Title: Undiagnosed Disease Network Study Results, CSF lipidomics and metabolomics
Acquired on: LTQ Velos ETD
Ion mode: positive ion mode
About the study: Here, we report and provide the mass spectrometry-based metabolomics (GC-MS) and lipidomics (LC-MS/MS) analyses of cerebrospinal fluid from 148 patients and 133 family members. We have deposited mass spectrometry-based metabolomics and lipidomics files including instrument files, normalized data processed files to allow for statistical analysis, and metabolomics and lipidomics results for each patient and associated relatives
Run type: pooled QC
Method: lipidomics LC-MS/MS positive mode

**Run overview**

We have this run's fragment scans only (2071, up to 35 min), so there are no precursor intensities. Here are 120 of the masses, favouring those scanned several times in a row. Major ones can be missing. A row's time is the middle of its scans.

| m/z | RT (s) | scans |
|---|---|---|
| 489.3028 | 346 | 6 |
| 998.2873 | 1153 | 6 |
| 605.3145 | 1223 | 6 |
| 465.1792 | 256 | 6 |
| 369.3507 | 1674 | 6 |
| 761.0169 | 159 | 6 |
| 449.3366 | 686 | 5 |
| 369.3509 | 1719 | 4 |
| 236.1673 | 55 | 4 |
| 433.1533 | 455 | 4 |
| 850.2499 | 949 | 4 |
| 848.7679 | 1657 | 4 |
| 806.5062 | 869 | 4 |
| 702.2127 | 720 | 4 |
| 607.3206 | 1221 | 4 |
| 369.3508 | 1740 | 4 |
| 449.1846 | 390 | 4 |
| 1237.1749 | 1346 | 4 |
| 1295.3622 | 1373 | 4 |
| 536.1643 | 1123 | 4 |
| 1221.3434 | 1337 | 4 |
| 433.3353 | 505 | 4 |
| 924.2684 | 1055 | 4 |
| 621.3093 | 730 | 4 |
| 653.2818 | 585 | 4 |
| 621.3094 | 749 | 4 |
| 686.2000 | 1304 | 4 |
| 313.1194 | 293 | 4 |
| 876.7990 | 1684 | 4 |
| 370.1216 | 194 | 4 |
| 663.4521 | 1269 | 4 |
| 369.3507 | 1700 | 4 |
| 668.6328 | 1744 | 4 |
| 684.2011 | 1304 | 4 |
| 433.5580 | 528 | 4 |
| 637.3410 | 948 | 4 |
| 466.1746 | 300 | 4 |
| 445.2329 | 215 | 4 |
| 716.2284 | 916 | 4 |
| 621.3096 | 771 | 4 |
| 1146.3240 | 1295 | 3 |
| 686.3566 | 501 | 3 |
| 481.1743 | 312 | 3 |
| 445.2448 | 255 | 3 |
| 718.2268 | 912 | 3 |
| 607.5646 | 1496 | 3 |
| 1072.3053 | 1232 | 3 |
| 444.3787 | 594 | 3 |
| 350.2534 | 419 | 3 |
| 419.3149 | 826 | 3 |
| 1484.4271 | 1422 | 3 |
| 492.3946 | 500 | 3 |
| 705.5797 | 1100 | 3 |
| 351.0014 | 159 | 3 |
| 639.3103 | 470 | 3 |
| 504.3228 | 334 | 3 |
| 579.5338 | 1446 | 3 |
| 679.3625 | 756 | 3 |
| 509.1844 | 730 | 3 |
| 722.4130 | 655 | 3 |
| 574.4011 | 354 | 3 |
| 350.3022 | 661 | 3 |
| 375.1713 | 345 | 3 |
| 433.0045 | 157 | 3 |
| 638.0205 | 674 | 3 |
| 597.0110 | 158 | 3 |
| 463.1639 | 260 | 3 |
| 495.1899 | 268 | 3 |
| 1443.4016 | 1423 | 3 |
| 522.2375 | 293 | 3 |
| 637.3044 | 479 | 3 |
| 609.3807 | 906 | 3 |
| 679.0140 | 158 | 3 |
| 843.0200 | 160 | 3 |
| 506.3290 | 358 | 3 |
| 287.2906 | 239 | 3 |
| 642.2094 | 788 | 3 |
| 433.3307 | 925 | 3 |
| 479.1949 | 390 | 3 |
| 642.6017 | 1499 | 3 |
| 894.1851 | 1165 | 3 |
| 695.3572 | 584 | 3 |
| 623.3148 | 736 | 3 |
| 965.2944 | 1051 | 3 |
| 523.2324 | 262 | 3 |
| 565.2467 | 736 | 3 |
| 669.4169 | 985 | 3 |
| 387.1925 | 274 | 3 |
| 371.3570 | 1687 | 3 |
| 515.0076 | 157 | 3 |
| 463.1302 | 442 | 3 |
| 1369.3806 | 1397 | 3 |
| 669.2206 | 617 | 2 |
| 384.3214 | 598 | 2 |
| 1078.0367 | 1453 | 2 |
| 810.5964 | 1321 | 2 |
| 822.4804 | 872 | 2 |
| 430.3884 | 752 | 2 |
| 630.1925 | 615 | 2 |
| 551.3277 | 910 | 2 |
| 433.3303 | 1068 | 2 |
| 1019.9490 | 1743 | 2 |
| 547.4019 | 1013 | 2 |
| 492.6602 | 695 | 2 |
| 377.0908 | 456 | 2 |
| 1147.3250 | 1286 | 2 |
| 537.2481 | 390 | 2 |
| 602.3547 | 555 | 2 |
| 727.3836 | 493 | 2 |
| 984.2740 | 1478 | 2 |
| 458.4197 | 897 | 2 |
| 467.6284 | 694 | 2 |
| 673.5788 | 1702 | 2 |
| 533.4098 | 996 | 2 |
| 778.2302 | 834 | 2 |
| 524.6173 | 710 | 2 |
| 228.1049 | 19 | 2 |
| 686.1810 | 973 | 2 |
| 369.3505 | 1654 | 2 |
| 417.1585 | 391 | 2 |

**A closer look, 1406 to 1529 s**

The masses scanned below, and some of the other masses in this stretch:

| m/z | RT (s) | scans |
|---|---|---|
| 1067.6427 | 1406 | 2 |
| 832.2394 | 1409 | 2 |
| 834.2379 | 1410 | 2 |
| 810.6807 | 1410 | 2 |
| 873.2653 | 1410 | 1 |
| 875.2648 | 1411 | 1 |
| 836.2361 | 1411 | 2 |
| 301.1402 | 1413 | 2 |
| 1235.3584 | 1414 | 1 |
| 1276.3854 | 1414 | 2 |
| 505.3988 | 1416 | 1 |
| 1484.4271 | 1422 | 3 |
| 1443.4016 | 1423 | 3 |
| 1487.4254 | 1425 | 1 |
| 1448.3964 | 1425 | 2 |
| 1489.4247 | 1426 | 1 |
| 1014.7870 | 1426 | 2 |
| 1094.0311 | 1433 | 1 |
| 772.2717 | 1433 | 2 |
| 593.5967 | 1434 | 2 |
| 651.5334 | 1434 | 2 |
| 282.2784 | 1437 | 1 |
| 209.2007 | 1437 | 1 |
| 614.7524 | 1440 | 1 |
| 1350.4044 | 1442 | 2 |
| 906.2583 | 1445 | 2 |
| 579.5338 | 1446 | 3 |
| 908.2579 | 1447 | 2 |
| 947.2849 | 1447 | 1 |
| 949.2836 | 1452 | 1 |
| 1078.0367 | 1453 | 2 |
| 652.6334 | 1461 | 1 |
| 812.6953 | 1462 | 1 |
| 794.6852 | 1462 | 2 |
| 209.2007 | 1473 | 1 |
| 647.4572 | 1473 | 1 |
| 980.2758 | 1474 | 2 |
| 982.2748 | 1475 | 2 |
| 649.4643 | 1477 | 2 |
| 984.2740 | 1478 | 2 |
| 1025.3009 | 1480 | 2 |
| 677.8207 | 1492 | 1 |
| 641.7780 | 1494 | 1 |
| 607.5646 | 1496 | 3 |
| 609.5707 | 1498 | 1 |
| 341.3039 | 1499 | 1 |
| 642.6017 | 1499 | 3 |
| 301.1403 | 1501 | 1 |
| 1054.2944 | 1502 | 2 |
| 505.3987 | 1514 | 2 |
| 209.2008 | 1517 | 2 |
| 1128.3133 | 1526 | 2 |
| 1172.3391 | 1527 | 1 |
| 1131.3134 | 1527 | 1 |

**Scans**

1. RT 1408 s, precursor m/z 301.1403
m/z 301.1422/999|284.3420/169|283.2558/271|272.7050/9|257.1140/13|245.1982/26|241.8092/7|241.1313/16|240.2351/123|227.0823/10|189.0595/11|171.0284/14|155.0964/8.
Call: Composition C16H22NaO4+; not identified further. Another ion of the same compound would help confirm this.

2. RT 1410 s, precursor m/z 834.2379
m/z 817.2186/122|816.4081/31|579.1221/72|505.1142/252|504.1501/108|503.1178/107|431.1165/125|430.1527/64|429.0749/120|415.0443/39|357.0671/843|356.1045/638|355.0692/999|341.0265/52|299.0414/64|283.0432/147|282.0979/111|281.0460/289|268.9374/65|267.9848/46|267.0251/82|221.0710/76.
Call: Reads as siloxane background ion. A better scan would help confirm this.

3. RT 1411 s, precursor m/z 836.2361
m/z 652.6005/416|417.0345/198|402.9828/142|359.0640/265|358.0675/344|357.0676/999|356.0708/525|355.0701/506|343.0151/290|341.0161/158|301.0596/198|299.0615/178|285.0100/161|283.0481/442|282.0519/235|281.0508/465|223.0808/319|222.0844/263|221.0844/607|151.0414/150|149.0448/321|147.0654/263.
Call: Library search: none. Formula: undetermined. Fragments with one fitting formula: 149.0448 C5H9O5+, 147.0654 C6H11O4+.

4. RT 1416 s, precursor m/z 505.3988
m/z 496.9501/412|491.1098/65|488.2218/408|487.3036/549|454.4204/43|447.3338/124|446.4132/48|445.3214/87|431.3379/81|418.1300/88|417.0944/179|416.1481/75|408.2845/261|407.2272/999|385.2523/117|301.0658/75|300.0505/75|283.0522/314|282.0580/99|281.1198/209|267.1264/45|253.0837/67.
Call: Best ion formula, uncertain: C30H53N2O4+. A better scan would help confirm this. Some main peaks are unassigned, so the spectrum may be mixed.

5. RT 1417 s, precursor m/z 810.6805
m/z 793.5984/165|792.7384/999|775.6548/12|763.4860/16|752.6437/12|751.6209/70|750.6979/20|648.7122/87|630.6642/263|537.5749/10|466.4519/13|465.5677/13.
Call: Best ion formula, uncertain: C48H92NO8+. A better scan would help confirm this. Some main peaks are unassigned, so the spectrum may be mixed.

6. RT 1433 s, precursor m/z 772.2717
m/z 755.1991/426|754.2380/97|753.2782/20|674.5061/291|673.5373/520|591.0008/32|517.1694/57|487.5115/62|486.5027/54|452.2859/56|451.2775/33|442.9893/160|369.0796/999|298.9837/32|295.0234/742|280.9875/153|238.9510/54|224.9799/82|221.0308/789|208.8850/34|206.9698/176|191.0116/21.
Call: Reads as siloxane background ion. A better scan would help confirm this.

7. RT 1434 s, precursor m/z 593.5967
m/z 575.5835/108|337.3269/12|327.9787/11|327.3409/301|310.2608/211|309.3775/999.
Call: Best ion formula, uncertain: C38H77N2O2+. A better scan would help confirm this. Some main peaks are unassigned, so the spectrum may be mixed.

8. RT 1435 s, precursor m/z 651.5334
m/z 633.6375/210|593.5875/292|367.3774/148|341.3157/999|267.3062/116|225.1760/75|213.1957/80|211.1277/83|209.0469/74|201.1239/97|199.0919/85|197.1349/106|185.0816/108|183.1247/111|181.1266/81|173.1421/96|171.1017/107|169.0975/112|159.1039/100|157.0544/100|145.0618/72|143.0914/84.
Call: Composition C43H71O4+; not identified further. A better scan would help confirm this. Some main peaks are unassigned, so the spectrum may be mixed.

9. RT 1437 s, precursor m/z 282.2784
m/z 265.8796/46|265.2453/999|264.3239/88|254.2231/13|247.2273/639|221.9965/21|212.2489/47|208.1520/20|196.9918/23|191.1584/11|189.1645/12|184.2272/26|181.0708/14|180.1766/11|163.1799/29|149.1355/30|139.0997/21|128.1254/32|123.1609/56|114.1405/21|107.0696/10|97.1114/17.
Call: Best ion formula, uncertain: C18H36NO+.

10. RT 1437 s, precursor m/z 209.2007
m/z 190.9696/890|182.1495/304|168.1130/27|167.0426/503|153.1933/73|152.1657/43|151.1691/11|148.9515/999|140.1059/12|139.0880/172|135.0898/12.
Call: Composition C13H25N2+; not identified further. A better scan would help confirm this. Some main peaks are unassigned, so the spectrum may be mixed.

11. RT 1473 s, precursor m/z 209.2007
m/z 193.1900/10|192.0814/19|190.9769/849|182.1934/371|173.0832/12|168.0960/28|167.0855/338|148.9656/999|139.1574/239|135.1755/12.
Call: Composition C13H25N2+; not identified further. A better scan would help confirm this. Some main peaks are unassigned, so the spectrum may be mixed.

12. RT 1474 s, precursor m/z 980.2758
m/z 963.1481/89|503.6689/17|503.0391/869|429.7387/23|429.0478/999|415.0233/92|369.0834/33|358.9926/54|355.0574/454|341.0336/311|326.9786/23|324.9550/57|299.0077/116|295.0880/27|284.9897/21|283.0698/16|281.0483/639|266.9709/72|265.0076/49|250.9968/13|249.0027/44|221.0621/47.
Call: Reads as siloxane background ion. A better scan would help confirm this.

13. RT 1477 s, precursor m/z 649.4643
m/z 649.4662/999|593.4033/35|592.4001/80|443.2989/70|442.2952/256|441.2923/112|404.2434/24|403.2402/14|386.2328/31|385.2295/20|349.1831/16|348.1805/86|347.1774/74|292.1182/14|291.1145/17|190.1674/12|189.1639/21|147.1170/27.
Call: Best ion formula, uncertain: C42H64O3P+. What was isolated is the M+2 isotope of that ion.

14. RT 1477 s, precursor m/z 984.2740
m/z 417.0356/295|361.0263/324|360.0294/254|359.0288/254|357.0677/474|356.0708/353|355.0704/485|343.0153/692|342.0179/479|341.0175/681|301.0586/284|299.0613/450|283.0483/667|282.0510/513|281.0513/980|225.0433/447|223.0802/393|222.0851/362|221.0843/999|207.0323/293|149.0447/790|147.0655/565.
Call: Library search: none. Formula: undetermined. Fragments with one fitting formula: 149.0447 C5H9O5+, 147.0655 C6H11O4+.

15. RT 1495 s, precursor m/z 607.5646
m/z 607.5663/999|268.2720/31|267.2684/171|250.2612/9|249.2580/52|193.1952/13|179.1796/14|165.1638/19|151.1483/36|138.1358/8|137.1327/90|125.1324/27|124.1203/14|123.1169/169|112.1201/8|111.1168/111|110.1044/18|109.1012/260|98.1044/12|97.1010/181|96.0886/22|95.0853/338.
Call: Composition C39H75O4+; not identified further. Class: Glycerolipids.

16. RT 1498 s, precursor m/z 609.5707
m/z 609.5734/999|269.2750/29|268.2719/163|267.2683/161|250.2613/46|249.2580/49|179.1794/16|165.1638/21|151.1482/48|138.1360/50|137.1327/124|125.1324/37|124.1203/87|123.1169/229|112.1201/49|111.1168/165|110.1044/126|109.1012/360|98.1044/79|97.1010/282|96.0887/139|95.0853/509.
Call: Best ion formula, uncertain: C39H75O4+. What was isolated is the M+2 isotope of that ion.

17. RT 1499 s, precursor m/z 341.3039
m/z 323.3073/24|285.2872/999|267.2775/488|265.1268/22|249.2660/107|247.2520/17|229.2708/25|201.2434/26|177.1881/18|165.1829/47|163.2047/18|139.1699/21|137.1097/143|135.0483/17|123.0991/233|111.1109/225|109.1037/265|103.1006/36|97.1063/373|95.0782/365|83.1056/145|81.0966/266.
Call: Best ion formula, uncertain: C21H41O3+. A better scan would help confirm this. Some main peaks are unassigned, so the spectrum may be mixed.

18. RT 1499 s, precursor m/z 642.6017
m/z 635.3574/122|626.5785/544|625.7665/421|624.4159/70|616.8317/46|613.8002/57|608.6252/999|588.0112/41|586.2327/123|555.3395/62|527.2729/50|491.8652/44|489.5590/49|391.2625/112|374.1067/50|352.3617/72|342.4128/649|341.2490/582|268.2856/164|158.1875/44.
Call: Best ion formula, uncertain: C39H80NO5+.

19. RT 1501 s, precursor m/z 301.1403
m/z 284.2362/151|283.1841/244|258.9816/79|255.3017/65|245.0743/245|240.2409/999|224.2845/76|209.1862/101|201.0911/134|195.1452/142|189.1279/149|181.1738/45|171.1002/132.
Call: Best ion formula, uncertain: C16H22NaO4+. Another ion of the same compound would help confirm this.

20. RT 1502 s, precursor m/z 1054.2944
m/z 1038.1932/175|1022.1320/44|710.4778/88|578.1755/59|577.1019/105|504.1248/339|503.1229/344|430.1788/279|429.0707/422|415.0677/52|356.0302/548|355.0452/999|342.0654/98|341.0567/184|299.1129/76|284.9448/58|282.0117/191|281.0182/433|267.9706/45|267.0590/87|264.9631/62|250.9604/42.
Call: Reads as siloxane background ion. A better scan would help confirm this.

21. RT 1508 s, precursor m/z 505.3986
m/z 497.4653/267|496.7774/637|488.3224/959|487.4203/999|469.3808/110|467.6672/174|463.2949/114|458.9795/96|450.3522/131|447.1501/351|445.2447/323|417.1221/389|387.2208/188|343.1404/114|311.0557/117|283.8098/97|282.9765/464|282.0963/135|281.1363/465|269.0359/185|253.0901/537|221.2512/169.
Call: Best ion formula, uncertain: C30H53N2O4+. A better scan would help confirm this. Some main peaks are unassigned, so the spectrum may be mixed.

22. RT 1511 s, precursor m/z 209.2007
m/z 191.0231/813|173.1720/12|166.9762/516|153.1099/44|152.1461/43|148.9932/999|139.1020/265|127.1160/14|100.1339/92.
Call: Composition C13H25N2+; not identified further. A better scan would help confirm this. Some main peaks are unassigned, so the spectrum may be mixed.

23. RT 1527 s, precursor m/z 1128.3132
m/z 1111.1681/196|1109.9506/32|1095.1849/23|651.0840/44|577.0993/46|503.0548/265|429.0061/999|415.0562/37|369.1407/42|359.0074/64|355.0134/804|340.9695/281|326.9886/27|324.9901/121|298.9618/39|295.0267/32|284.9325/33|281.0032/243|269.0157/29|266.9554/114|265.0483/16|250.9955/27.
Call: Reads as siloxane background ion. A better scan would help confirm this.

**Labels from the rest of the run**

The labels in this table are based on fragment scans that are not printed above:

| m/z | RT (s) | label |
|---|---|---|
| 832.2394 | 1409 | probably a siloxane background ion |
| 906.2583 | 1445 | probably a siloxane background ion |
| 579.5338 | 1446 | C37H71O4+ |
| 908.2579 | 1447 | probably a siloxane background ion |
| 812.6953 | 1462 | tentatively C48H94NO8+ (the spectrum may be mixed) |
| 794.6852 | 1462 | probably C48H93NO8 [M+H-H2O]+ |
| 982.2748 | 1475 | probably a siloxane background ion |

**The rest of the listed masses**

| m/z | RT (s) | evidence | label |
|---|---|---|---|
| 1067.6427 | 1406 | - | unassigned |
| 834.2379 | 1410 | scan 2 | probably a siloxane background ion |
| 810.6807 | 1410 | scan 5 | tentatively C48H92NO8+ (the spectrum may be mixed) |
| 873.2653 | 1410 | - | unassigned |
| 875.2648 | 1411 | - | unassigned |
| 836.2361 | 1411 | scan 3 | unassigned |
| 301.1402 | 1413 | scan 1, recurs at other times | probably C16H22NaO4+ (perhaps background, or a peak's tail) |
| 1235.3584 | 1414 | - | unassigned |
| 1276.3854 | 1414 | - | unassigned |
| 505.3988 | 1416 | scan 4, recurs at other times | tentatively C30H53N2O4+ (the spectrum may be mixed) (perhaps background, or a peak's tail) |
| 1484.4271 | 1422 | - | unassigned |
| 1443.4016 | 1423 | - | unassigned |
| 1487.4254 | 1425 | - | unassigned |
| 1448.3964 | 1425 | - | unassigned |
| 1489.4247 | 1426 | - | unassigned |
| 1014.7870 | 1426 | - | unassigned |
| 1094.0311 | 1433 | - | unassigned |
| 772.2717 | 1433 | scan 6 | probably a siloxane background ion |
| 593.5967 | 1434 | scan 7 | tentatively C38H77N2O2+ (the spectrum may be mixed) |
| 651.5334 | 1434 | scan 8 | probably C43H71O4+ (the spectrum may be mixed) |
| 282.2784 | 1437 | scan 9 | tentatively C18H36NO+ |
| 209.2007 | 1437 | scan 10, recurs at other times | probably C13H25N2+ (the spectrum may be mixed) (perhaps background, or a peak's tail) |
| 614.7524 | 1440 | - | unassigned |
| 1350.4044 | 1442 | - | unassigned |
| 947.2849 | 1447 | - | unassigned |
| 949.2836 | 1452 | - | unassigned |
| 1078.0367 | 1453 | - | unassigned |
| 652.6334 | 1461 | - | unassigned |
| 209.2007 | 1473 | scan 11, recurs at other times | probably C13H25N2+ (the spectrum may be mixed) (perhaps background, or a peak's tail) |
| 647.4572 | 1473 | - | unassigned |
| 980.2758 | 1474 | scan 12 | probably a siloxane background ion |
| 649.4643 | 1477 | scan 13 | perhaps an isotope peak of C42H64O3P+ |
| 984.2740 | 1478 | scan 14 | unassigned |
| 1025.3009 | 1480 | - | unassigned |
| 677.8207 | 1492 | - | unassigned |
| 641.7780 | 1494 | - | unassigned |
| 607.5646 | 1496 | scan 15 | C39H75O4+ |
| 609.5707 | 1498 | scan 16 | perhaps an isotope peak of C39H75O4+ |
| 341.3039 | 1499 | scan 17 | tentatively C21H41O3+ (the spectrum may be mixed) |
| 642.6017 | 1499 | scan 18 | tentatively C39H80NO5+ |
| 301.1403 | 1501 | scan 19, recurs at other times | tentatively C16H22NaO4+ (perhaps background, or a peak's tail) |
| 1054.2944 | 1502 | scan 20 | probably a siloxane background ion |
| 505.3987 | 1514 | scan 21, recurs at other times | tentatively C30H53N2O4+ (the spectrum may be mixed) (perhaps background, or a peak's tail) |
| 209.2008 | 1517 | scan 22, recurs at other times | probably C13H25N2+ (the spectrum may be mixed) (perhaps background, or a peak's tail) |
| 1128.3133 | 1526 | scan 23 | probably a siloxane background ion |
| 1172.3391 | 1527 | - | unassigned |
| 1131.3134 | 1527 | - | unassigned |